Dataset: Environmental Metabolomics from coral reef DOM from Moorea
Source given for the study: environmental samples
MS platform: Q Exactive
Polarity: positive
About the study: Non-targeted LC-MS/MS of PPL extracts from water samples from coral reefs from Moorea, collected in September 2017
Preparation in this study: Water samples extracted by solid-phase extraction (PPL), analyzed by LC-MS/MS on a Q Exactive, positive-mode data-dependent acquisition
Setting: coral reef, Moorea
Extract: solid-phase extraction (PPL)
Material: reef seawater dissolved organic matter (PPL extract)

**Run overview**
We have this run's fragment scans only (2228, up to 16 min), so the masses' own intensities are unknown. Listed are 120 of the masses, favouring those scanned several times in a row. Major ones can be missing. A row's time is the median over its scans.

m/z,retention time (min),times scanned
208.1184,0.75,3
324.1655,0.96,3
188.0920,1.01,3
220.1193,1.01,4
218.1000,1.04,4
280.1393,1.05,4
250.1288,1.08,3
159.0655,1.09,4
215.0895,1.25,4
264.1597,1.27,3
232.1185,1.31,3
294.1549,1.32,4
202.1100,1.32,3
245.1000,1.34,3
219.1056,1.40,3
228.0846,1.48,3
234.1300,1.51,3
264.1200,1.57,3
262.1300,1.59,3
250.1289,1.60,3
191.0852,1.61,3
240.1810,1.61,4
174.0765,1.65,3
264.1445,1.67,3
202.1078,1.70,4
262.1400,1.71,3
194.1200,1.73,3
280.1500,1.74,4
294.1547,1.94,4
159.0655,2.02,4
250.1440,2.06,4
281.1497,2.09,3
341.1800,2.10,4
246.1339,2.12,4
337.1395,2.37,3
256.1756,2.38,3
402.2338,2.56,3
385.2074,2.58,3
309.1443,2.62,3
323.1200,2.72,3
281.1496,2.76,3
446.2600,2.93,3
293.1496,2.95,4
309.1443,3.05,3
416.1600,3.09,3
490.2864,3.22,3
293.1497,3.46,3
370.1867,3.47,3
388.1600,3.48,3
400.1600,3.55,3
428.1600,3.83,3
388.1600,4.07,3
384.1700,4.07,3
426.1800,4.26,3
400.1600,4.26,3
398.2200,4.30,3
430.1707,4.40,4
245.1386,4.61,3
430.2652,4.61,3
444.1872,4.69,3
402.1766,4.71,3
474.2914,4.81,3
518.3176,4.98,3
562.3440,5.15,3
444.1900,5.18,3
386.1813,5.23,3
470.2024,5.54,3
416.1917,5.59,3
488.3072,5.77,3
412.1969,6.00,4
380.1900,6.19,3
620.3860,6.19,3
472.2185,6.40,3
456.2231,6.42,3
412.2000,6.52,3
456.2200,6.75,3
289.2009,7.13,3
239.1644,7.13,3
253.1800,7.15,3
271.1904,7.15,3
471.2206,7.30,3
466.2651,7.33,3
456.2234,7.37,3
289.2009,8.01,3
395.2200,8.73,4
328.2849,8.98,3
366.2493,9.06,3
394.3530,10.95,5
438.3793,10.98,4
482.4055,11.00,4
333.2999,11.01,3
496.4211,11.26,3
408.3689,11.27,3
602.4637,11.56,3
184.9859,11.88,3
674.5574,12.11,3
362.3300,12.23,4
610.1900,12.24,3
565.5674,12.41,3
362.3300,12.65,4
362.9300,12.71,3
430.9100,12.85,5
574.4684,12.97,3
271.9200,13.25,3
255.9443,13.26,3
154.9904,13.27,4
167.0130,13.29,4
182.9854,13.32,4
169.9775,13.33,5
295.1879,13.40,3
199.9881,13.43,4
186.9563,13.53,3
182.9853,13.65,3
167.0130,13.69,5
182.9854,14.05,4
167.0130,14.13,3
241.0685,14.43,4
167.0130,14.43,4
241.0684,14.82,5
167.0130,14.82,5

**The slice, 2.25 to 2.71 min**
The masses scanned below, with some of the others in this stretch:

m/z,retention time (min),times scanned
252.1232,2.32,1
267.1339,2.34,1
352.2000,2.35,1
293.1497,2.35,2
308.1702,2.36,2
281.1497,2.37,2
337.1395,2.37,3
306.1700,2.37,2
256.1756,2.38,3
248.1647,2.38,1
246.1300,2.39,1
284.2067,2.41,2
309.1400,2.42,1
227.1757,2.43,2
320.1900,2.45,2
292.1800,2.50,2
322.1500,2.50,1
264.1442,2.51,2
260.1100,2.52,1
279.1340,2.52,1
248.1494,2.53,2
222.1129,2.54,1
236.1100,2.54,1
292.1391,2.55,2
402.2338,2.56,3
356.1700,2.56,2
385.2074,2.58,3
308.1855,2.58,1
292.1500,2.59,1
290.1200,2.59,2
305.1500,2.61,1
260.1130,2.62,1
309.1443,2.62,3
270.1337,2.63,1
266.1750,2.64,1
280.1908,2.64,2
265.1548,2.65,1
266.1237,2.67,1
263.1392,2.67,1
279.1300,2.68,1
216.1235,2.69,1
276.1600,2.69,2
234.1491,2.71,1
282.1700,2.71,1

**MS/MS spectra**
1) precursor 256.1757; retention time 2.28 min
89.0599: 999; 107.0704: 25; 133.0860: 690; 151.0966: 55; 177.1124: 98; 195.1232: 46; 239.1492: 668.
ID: [M+NH4]+ of C10H22O6: pentaethylene glycol, OCCOCCOCCOCCOCCO. Confidence 0.91.
Peaks: m/z 239.1492 C10H23O6+ (loss of NH3); m/z 195.1232 C8H19O5+ (loss of C2H7NO); m/z 177.1124 C8H17O4+; m/z 151.0966 C6H15O4+ (loss of C4H11NO2); m/z 133.0860 C6H13O3+; m/z 89.0599 C4H9O2+
Chance of each structure for C10H22O6 [M+NH4]+: 0.91 pentaethylene glycol, OCCOCCOCCOCCOCCO; 0.09 something else

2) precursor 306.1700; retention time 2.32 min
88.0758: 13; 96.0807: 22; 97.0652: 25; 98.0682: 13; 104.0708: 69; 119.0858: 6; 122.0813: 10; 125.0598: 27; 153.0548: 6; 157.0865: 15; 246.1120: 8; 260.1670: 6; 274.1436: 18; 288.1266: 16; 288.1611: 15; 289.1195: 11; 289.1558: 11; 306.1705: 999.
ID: Composition C17H24NO4+; not identified further. Confidence 0.98.
Peaks: m/z 306.1705 C17H24NO4+ (precursor); m/z 274.1436 C16H20NO3+ (loss of CH4O); m/z 246.1120 C14H16NO3+ (loss of C3H8O); m/z 157.0865 C8H13O3+ (loss of C9H11NO); m/z 153.0548 C8H9O3+ (loss of C9H15NO); m/z 125.0598 C7H9O2+ (loss of C10H15NO2); m/z 122.0813 C4H12NO3+ (loss of C13H12O); m/z 119.0858 C9H11+ (loss of C8H13NO4); m/z 104.0708 C4H10NO2+; m/z 97.0652 C6H9O+; m/z 96.0807 C6H10N+; m/z 88.0758 C4H10NO+

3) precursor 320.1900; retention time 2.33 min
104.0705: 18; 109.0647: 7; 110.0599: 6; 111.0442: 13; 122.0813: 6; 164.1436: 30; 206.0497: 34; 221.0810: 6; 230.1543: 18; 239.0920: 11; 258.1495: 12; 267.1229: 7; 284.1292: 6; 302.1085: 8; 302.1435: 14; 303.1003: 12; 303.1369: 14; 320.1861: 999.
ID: Small ions: 164.1436 C11H18N+, 122.0813 C4H12NO3+, 111.0442 C6H7O2+, 110.0599 C6H8NO+, 109.0647 C7H9O+, 104.0705 C4H10NO2+.

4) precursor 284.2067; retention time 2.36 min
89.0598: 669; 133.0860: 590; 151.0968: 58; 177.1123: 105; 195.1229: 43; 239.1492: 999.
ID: Tentatively 3,6,9,12,15-Pentaoxaheptadecan-1-ol, CCOCCOCCOCCOCCOCCO (C12H26O6, [M+NH4]+). Confidence 0.55. Class: Organooxygen compounds.
Peaks: m/z 239.1492 C10H23O6+ (loss of C2H7N); m/z 195.1229 C8H19O5+ (loss of C4H11NO); m/z 151.0968 C6H15O4+ (loss of C6H15NO2); m/z 133.0860 C6H13O3+; m/z 89.0598 C4H9O2+
Chance of each structure for C12H26O6 [M+NH4]+: 0.55 3,6,9,12,15-Pentaoxaheptadecan-1-ol, CCOCCOCCOCCOCCOCCO; 0.45 something else

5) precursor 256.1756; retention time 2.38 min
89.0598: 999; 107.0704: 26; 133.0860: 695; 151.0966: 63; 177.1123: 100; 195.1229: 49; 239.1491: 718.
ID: [M+NH4]+ of C10H22O6: pentaethylene glycol, OCCOCCOCCOCCOCCO. Confidence 0.91.
Peaks: m/z 239.1491 C10H23O6+ (loss of NH3); m/z 195.1229 C8H19O5+ (loss of C2H7NO); m/z 177.1123 C8H17O4+; m/z 151.0966 C6H15O4+ (loss of C4H11NO2); m/z 133.0860 C6H13O3+; m/z 89.0598 C4H9O2+
Chance of each structure for C10H22O6 [M+NH4]+: 0.91 pentaethylene glycol, OCCOCCOCCOCCOCCO; 0.09 something else

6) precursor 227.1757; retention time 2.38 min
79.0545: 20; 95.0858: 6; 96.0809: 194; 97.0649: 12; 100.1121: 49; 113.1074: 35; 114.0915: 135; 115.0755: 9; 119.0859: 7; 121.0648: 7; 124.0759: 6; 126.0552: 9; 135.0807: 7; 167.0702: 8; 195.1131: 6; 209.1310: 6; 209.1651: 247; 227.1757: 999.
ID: Composition C12H23N2O2+; not identified further. Confidence 0.99.
Peaks: m/z 227.1757 C12H23N2O2+ (precursor); m/z 209.1651 C12H21N2O+ (loss of H2O); m/z 114.0915 C6H12NO+ (loss of C6H11NO); m/z 113.1074 C6H13N2+ (loss of C6H10O2); m/z 100.1121 C6H14N+ (loss of C6H9NO2); m/z 97.0649 C6H9O+ (loss of C6H14N2O); m/z 96.0809 C6H10N+ (loss of C6H13NO2); m/z 79.0545 C6H7+ (loss of C6H16N2O2)

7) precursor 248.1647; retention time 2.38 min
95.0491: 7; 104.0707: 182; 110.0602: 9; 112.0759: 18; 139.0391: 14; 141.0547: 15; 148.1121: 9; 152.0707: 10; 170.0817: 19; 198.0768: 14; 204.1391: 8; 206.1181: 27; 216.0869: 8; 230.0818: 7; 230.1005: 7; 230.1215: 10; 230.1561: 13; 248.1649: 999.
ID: Composition C15H22NO2+; not identified further. Confidence 0.97.
Peaks: m/z 248.1649 C15H22NO2+ (precursor); m/z 206.1181 C12H16NO2+ (loss of C3H6); m/z 204.1391 C13H18NO+ (loss of C2H4O); m/z 152.0707 C8H10NO2+ (loss of C7H12); m/z 148.1121 C10H14N+ (loss of C5H8O2); m/z 112.0759 C6H10NO+ (loss of C9H12O); m/z 110.0602 C6H8NO+ (loss of C9H14O); m/z 104.0707 C4H10NO2+ (loss of C11H12)

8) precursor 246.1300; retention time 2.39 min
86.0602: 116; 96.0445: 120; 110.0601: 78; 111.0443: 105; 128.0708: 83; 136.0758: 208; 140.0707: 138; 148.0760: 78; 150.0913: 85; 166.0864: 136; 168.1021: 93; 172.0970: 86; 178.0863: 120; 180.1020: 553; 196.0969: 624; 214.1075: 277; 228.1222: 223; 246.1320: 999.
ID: No annotation.

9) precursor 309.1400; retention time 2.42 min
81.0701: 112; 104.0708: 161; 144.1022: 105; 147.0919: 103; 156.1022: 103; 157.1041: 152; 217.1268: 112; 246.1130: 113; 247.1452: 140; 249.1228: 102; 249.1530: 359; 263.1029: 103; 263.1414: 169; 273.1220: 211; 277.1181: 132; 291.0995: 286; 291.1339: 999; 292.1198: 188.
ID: Small ions: 156.1022 C8H14NO2+, 147.0919 C9H11N2+, 144.1022 C7H14NO2+, 104.0708 C4H10NO2+, 81.0701 C6H9+.

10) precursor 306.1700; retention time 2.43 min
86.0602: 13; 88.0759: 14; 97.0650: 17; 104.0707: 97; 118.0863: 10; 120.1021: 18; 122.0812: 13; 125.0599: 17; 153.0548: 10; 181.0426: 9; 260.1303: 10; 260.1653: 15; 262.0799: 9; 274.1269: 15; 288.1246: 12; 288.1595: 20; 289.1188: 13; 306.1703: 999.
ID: Composition C17H24NO4+; not identified further. Confidence 0.98.
Peaks: m/z 306.1703 C17H24NO4+ (precursor); m/z 288.1595 C17H22NO3+ (loss of H2O); m/z 260.1653 C16H22NO2+ (loss of CH2O2); m/z 153.0548 C8H9O3+ (loss of C9H15NO); m/z 125.0599 C7H9O2+ (loss of C10H15NO2); m/z 122.0812 C4H12NO3+ (loss of C13H12O); m/z 120.1021 C5H14NO2+ (loss of C12H10O2); m/z 118.0863 C5H12NO2+ (loss of C12H12O2); m/z 104.0707 C4H10NO2+; m/z 97.0650 C6H9O+; m/z 88.0759 C4H10NO+; m/z 86.0602 C4H8NO+

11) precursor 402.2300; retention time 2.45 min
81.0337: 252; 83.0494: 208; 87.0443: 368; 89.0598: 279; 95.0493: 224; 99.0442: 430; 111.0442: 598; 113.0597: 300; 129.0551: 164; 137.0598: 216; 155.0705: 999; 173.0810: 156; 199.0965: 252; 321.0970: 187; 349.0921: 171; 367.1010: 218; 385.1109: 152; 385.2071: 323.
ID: Small ions: 173.0810 C8H13O4+, 155.0705 C8H11O3+, 129.0551 C6H9O3+, 113.0597 C6H9O2+, 111.0442 C6H7O2+, 99.0442 C5H7O2+, 95.0493 C6H7O+, 89.0598 C4H9O2+, 87.0443 C4H7O2+, 83.0494 C5H7O+, 81.0337 C5H5O+. Candidate ion formulas, none certain: C20H36NO5S+, score 0.41.

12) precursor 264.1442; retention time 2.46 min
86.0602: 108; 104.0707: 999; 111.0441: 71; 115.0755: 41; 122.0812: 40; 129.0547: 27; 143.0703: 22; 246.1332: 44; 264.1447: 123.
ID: Likely formula C11H21NO6 ([M+H]+, ion C11H22NO6+). Confidence 0.92.
Peaks: m/z 264.1447 C11H22NO6+ (precursor); m/z 246.1332 C11H20NO5+ (loss of H2O); m/z 122.0812 C4H12NO3+ (loss of C7H10O3); m/z 115.0755 C6H11O2+ (loss of C5H11NO4); m/z 111.0441 C6H7O2+; m/z 104.0707 C4H10NO2+ (loss of C7H12O4); m/z 86.0602 C4H8NO+ (loss of C7H14O5)

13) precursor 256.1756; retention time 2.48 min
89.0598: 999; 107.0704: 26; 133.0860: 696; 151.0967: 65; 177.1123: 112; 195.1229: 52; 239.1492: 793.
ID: [M+NH4]+ of C10H22O6: pentaethylene glycol, OCCOCCOCCOCCOCCO. Confidence 0.91. Class: Organooxygen compounds.
Peaks: m/z 239.1492 C10H23O6+ (loss of NH3); m/z 195.1229 C8H19O5+ (loss of C2H7NO); m/z 177.1123 C8H17O4+; m/z 151.0967 C6H15O4+ (loss of C4H11NO2); m/z 133.0860 C6H13O3+; m/z 89.0598 C4H9O2+
Chance of each structure for C10H22O6 [M+NH4]+: 0.91 pentaethylene glycol, OCCOCCOCCOCCOCCO; 0.09 something else

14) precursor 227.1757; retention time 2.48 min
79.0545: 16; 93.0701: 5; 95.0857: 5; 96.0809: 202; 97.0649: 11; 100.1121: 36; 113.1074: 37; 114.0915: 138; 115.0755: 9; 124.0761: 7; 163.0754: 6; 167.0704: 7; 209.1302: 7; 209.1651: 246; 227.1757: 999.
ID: Composition C12H23N2O2+; not identified further. Confidence 0.99.
Peaks: m/z 227.1757 C12H23N2O2+ (precursor); m/z 209.1651 C12H21N2O+ (loss of H2O); m/z 114.0915 C6H12NO+ (loss of C6H11NO); m/z 113.1074 C6H13N2+ (loss of C6H10O2); m/z 100.1121 C6H14N+ (loss of C6H9NO2); m/z 97.0649 C6H9O+ (loss of C6H14N2O); m/z 96.0809 C6H10N+ (loss of C6H13NO2); m/z 79.0545 C6H7+ (loss of C6H16N2O2)

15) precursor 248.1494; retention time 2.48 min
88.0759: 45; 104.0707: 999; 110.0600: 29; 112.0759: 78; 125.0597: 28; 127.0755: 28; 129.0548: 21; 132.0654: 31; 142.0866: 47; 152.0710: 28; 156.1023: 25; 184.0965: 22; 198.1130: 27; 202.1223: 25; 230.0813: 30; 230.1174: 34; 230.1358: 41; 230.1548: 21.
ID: Tentative composition C11H22NO5+. Confidence 0.81.
Peaks: m/z 142.0866 C7H12NO2+ (loss of C4H10O3); m/z 112.0759 C6H10NO+ (loss of C5H12O4); m/z 104.0707 C4H10NO2+ (loss of C7H12O3); m/z 88.0759 C4H10NO+ (loss of C7H12O4)

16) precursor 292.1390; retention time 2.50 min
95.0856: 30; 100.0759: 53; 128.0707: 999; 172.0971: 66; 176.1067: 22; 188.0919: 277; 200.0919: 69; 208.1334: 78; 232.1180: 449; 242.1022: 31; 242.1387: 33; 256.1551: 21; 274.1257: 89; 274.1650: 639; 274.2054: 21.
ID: Composition C12H22NO7+; not identified further. Confidence 0.99.
Peaks: m/z 232.1180 C10H18NO5+ (loss of C2H4O2); m/z 200.0919 C9H14NO4+ (loss of C3H8O3); m/z 188.0919 C8H14NO4+ (loss of C4H8O3); m/z 172.0971 C8H14NO3+ (loss of C4H8O4); m/z 128.0707 C6H10NO2+ (loss of C6H12O5); m/z 100.0759 C5H10NO+ (loss of C7H12O6)

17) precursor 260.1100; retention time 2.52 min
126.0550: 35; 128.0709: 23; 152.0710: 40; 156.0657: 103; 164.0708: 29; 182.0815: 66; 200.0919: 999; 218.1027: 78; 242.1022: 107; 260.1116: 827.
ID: Candidate ion formulas, none certain: C9H19NNaO6+, score 0.46. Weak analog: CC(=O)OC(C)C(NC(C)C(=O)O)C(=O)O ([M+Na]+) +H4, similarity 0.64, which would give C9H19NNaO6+.

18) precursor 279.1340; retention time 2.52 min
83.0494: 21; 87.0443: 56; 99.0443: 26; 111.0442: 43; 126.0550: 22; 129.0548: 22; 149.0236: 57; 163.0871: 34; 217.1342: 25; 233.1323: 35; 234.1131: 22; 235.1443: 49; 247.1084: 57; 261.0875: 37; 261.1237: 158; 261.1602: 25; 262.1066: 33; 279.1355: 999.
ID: Composition C14H19N2O4+; not identified further. Confidence 0.95.
Peaks: m/z 279.1355 C14H19N2O4+ (precursor); m/z 261.1237 C14H17N2O3+ (loss of H2O); m/z 247.1084 C13H15N2O3+ (loss of CH4O); m/z 235.1443 C13H19N2O2+ (loss of CO2); m/z 234.1131 C13H16NO3+ (loss of CH3NO); m/z 217.1342 C13H17N2O+ (loss of CH2O3); m/z 163.0871 C9H11N2O+ (loss of C5H8O3); m/z 149.0236 C8H5O3+ (loss of C6H14N2O); m/z 129.0548 C6H9O3+ (loss of C8H10N2O); m/z 126.0550 C6H8NO2+ (loss of C8H11NO2); m/z 111.0442 C6H7O2+ (loss of C8H12N2O2); m/z 99.0443 C5H7O2+ (loss of C9H12N2O2); m/z 87.0443 C4H7O2+ (loss of C10H12N2O2); m/z 83.0494 C5H7O+ (loss of C9H12N2O3)

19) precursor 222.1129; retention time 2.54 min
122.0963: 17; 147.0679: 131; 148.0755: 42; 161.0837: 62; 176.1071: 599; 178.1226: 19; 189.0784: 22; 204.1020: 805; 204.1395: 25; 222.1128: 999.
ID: Likely formula C12H15NO3 ([M+H]+, ion C12H16NO3+). Confidence 0.92.
Peaks: m/z 222.1128 C12H16NO3+ (precursor); m/z 204.1020 C12H14NO2+ (loss of H2O); m/z 176.1071 C11H14NO+ (loss of CH2O2); m/z 148.0755 C9H10NO+ (loss of C3H6O2); m/z 147.0679 C9H9NO+•

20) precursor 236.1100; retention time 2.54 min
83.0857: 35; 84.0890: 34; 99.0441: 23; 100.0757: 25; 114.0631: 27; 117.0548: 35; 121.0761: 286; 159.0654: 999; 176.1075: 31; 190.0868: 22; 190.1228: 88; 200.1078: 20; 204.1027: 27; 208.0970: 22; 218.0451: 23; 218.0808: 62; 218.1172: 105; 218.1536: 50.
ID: Unknown.

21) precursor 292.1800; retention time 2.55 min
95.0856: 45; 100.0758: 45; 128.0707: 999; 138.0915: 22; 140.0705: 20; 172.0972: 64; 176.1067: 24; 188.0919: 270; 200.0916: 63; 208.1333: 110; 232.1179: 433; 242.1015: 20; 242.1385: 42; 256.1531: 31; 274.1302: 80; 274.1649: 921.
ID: Small ions: 128.0707 C6H10NO2+.

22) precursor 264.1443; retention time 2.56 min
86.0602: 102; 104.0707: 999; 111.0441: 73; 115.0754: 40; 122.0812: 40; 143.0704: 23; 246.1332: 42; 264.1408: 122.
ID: Likely formula C11H21NO6 ([M+H]+, ion C11H22NO6+). Confidence 0.92.
Peaks: m/z 246.1332 C11H20NO5+ (loss of H2O); m/z 122.0812 C4H12NO3+ (loss of C7H10O3); m/z 115.0754 C6H11O2+ (loss of C5H11NO4); m/z 111.0441 C6H7O2+; m/z 104.0707 C4H10NO2+ (loss of C7H12O4); m/z 86.0602 C4H8NO+ (loss of C7H14O5)

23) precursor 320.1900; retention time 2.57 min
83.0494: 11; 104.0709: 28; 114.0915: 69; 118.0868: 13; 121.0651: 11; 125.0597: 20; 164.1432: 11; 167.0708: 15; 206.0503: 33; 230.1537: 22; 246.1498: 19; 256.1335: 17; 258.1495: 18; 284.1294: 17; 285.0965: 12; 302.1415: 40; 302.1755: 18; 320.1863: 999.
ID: Small ions: 164.1432 C11H18N+, 118.0868 C5H12NO2+, 114.0915 C6H12NO+, 104.0709 C4H10NO2+, 83.0494 C5H7O+.

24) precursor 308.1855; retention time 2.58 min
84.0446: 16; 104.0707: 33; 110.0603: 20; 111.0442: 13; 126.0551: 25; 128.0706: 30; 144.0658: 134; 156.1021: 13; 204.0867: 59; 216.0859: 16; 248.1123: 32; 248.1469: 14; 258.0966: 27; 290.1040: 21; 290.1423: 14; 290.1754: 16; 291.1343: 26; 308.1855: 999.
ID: Tentative composition C17H26NO4+. Confidence 0.80.
Peaks: m/z 308.1855 C17H26NO4+ (precursor); m/z 290.1754 C17H24NO3+ (loss of H2O); m/z 156.1021 C8H14NO2+ (loss of C9H12O2); m/z 144.0658 C6H10NO3+ (loss of C11H16O); m/z 128.0706 C6H10NO2+ (loss of C11H16O2); m/z 126.0551 C6H8NO2+ (loss of C11H18O2); m/z 111.0442 C6H7O2+ (loss of C11H19NO2); m/z 110.0603 C6H8NO+ (loss of C11H18O3); m/z 104.0707 C4H10NO2+; m/z 84.0446 C4H6NO+

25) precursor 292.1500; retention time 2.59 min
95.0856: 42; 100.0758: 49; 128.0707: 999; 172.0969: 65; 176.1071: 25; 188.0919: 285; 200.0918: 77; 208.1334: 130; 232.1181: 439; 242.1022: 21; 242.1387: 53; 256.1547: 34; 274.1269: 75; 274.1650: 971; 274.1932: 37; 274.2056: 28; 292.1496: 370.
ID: Small ions: 172.0969 C8H14NO3+, 128.0707 C6H10NO2+.

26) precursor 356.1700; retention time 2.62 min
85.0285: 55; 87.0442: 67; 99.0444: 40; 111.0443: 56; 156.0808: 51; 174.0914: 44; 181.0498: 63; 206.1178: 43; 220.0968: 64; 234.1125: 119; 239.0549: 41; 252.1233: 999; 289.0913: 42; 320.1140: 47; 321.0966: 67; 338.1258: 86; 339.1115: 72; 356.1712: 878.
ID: Likely formula C17H25NO7 ([M+H]+, ion C17H26NO7+). Confidence 0.75.
Peaks: m/z 356.1712 C17H26NO7+ (precursor); m/z 252.1233 C13H18NO4+ (loss of C4H8O3); m/z 239.0549 C11H11O6+ (loss of C6H15NO); m/z 234.1125 C13H16NO3+ (loss of C4H10O4); m/z 220.0968 C12H14NO3+ (loss of C5H12O4); m/z 206.1178 C12H16NO2+ (loss of C5H10O5); m/z 181.0498 C9H9O4+ (loss of C8H17NO3); m/z 174.0914 C11H12NO+ (loss of C6H14O6); m/z 156.0808 C11H10N+; m/z 111.0443 C6H7O2+; m/z 99.0444 C5H7O2+; m/z 87.0442 C4H7O2+; m/z 85.0285 C4H5O2+

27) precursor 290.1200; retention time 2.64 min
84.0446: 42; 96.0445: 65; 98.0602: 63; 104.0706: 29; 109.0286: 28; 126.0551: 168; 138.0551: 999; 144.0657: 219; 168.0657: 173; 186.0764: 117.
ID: Small ions: 138.0551 C7H8NO2+, 126.0551 C6H8NO2+, 98.0602 C5H8NO+, 96.0445 C5H6NO+.

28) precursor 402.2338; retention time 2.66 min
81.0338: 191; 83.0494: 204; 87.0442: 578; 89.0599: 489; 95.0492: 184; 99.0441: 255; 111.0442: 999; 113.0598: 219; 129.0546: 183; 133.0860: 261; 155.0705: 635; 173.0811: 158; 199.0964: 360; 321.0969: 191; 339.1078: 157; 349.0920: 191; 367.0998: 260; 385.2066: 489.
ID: Likely formula C16H32O10 ([M+NH4]+, ion C16H36NO10+). Confidence 0.99.
Peaks: m/z 385.2066 C16H33O10+ (loss of NH3); m/z 199.0964 C10H15O4+; m/z 173.0811 C8H13O4+; m/z 155.0705 C8H11O3+; m/z 133.0860 C6H13O3+; m/z 129.0546 C6H9O3+; m/z 113.0598 C6H9O2+; m/z 111.0442 C6H7O2+; m/z 99.0441 C5H7O2+; m/z 95.0492 C6H7O+; m/z 89.0599 C4H9O2+; m/z 87.0442 C4H7O2+; m/z 83.0494 C5H7O+; m/z 81.0338 C5H5O+

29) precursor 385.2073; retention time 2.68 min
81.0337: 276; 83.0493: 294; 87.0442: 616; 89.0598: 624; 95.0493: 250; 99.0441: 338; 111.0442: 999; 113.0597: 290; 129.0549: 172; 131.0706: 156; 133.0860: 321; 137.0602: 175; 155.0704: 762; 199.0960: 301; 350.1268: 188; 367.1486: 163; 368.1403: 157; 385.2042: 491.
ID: Elutes with scan 28, and together they fit one molecule, C16H32O10, as [M+NH4]+ there and [M+H]+ here. The ion is then C16H33O10+.
Peaks: m/z 385.2042 C16H33O10+ (precursor); m/z 199.0960 C10H15O4+; m/z 155.0704 C8H11O3+; m/z 137.0602 C8H9O2+; m/z 133.0860 C6H13O3+; m/z 131.0706 C6H11O3+; m/z 129.0549 C6H9O3+; m/z 113.0597 C6H9O2+; m/z 111.0442 C6H7O2+; m/z 99.0441 C5H7O2+; m/z 95.0493 C6H7O+; m/z 89.0598 C4H9O2+; m/z 87.0442 C4H7O2+; m/z 83.0493 C5H7O+; m/z 81.0337 C5H5O+

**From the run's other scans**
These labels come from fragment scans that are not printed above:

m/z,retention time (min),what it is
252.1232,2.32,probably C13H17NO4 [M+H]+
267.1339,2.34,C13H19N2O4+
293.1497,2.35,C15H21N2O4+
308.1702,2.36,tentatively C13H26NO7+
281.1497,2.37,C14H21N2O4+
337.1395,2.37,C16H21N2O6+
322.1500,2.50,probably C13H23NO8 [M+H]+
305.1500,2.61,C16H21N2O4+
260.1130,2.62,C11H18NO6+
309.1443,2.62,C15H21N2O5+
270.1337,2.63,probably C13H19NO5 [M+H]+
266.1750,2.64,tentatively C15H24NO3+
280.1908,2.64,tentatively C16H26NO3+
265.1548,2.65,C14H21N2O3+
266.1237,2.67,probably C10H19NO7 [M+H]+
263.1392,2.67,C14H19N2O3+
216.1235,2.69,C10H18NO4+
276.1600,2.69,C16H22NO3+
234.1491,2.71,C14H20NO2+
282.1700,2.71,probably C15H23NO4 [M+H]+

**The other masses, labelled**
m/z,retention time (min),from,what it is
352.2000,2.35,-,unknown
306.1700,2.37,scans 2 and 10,C17H24NO4+
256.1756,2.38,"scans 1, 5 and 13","pentaethylene glycol, C10H22O6 [M+NH4]+, usually a lab contaminant"
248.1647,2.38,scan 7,C15H22NO2+
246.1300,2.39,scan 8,unknown
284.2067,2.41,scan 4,"tentatively 3,6,9,12,15-Pentaoxaheptadecan-1-ol, C12H26O6 [M+NH4]+, usually a lab contaminant"
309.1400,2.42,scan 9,unknown
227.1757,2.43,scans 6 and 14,C12H23N2O2+
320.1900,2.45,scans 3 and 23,unknown
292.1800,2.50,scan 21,unknown
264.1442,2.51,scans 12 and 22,probably C11H21NO6 [M+H]+
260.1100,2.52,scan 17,unknown
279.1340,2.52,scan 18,C14H19N2O4+
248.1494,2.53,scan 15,tentatively C11H22NO5+
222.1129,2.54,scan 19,probably C12H15NO3 [M+H]+
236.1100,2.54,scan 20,unknown
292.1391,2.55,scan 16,C12H22NO7+
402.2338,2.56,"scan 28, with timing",probably [M+NH4]+ of the molecule that gives 385.2074 (C16H32O10)
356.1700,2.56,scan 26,probably C17H25NO7 [M+H]+
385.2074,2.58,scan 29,probably C16H32O10 [M+H]+
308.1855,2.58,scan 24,tentatively C17H26NO4+
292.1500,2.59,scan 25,unknown
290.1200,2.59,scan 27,unknown
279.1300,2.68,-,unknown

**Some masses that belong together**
- At 2.58 min, 2 masses probably come from one molecule, C16H32O10: 385.2074 [M+H]+ and 402.2338 [M+NH4]+.